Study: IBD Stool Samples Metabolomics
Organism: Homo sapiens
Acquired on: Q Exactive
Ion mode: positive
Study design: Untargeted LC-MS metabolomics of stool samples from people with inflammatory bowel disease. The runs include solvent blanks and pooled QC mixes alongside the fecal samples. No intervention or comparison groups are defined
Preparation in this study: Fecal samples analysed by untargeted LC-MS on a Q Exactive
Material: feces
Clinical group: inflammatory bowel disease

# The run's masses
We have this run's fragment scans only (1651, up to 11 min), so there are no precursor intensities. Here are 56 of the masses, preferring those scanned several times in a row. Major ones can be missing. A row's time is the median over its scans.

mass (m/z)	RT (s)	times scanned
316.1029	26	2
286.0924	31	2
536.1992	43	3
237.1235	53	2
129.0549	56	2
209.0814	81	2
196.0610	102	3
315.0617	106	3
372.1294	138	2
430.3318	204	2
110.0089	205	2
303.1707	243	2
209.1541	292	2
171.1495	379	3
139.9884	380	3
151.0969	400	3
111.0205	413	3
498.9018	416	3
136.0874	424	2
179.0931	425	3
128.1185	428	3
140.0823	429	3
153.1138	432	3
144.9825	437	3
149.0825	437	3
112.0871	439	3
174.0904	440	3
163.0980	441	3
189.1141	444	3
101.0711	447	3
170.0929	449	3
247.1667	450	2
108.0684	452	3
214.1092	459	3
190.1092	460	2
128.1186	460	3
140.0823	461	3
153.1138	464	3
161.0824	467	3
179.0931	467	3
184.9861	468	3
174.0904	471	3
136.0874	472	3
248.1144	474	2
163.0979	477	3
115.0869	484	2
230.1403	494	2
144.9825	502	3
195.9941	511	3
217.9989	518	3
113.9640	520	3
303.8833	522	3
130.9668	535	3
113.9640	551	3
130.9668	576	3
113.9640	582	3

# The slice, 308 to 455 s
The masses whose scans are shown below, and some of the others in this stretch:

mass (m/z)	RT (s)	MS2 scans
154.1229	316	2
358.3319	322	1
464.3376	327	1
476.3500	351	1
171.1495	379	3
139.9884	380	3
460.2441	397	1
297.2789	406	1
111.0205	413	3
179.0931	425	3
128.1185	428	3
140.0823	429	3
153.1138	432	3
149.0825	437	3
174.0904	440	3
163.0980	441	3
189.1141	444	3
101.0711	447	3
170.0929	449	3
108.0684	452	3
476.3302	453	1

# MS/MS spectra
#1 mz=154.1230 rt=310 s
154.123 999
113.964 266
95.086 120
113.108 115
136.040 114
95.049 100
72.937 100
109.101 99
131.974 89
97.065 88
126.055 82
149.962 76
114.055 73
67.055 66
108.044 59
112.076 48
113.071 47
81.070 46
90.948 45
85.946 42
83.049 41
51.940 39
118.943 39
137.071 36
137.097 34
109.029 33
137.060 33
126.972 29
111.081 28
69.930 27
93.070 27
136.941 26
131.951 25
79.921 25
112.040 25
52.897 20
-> Ion formula probably C9H16NO+.

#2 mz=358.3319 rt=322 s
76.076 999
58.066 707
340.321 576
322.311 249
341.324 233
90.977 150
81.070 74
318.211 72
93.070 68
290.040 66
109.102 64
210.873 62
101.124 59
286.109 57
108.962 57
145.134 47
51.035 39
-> Tentatively 12-hydroxy-N-(2-hydroxypropyl)octadecanamide, CCCCCCC(O)CCCCCCCCCCC(=O)NCC(C)O or a related isomer (C21H43NO3, [M+H]+). Estimated probability 0.53. Class: Fatty Acyls.
Peaks:
m/z 340.321 C21H42NO2+ (loss of H2O)
m/z 322.311 C21H40NO+ (loss of 2 H2O)
m/z 109.102 C8H13+
m/z 93.070 C7H9+
m/z 81.070 C6H9+
m/z 76.076 C3H10NO+
m/z 58.066 C3H8N+

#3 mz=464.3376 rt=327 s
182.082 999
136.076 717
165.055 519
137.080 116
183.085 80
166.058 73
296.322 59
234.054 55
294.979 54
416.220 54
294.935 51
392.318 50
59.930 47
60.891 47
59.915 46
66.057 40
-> Ion formula probably C27H46NO5+. This ion alone may not settle the call. Estimated probability 0.86.
Peaks:
m/z 392.318 C24H42NO3+ (loss of C3H4O2)
m/z 182.082 C9H12NO3+
m/z 165.055 C9H9O3+

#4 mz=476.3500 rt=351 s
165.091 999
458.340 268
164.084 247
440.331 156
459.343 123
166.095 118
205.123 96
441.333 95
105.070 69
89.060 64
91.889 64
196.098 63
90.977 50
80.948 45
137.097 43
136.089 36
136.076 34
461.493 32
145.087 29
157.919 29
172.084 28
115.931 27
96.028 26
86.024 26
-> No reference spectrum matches. Ranked ion formulas (unconfirmed): C25H51NO5P+ 0.49; C27H46N3O4+ 0.08. Mass differences fit H2O to 458.340. Low-mass fragments fit 165.091 C10H13O2+, 105.070 C8H9+, 89.060 C4H9O2+.

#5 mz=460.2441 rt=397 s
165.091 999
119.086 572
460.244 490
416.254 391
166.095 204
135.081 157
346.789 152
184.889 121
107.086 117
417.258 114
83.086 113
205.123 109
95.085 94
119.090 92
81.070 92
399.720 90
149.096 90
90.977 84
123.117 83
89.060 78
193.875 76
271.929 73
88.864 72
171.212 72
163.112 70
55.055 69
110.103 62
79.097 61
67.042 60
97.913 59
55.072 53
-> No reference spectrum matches. Ranked ion formulas (unconfirmed): C24H34N3O6+ 0.12. Mass differences fit CO2 to 416.254. Low-mass fragments fit 163.112 C11H15O+, 149.096 C10H13O+, 135.081 C9H11O+, 123.117 C9H15+, 119.086 C9H11+, 107.086 C8H11+, 95.085 C7H11+, 89.060 C4H9O2+, 83.086 C6H11+, 81.070 C6H9+, 55.055 C4H7+.

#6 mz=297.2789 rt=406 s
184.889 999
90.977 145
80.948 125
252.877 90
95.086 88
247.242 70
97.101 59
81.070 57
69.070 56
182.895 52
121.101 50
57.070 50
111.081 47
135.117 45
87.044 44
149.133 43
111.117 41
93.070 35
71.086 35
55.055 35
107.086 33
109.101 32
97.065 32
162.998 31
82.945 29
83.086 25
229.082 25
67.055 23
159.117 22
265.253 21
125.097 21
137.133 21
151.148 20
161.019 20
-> Composition C19H37O2+; not identified further. Some main peaks are unassigned, so the spectrum may be mixed.

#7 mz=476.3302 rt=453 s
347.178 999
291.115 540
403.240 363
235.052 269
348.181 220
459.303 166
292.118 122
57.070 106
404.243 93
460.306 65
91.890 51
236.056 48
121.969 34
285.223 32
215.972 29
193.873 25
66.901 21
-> [M+NH4]+ of C28H43O3P; best candidate, uncertain: bis(2,4-ditert-butylphenyl) hydrogen phosphite, CC(C)(C)c1ccc(OP(O)Oc2ccc(C(C)(C)C)cc2C(C)(C)C)c(C(C)(C)C)c1. Estimated probability 0.59. Class: Benzene and substituted derivatives.
Structure candidates for C28H43O3P [M+NH4]+, most likely first:
bis(2,4-ditert-butylphenyl) hydrogen phosphite, CC(C)(C)c1ccc(OP(O)Oc2ccc(C(C)(C)C)cc2C(C)(C)C)c(C(C)(C)C)c1, p=59%
none of these, p=41%
Peaks:
m/z 459.303 C28H44O3P+ (loss of NH3)
m/z 403.240 C24H36O3P+ (loss of C4H11N)
m/z 347.178 C20H28O3P+
m/z 291.115 C16H20O3P+
m/z 235.052 C12H12O3P+
m/z 57.070 C4H9+

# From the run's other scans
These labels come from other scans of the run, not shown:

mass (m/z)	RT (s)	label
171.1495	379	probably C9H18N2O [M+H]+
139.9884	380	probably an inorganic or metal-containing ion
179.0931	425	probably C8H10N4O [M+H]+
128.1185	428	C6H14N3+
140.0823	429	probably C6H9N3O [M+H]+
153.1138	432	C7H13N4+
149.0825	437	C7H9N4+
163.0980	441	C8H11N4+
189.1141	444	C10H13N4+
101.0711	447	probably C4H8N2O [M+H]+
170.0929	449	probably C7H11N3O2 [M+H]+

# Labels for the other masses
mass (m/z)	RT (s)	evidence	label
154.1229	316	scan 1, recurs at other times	tentatively C9H16NO+ (perhaps background, or a peak's tail)
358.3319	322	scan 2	tentatively 12-hydroxy-N-(2-hydroxypropyl)octadecanamide or an isomer, C21H43NO3 [M+H]+, usually a lab contaminant
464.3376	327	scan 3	tentatively C27H46NO5+
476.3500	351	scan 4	unknown
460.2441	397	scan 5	unknown
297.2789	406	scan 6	probably C19H37O2+ (the spectrum may be mixed)
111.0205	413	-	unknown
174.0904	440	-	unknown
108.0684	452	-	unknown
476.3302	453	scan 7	tentatively bis(2,4-ditert-butylphenyl) hydrogen phosphite, C28H43O3P [M+NH4]+, usually a lab contaminant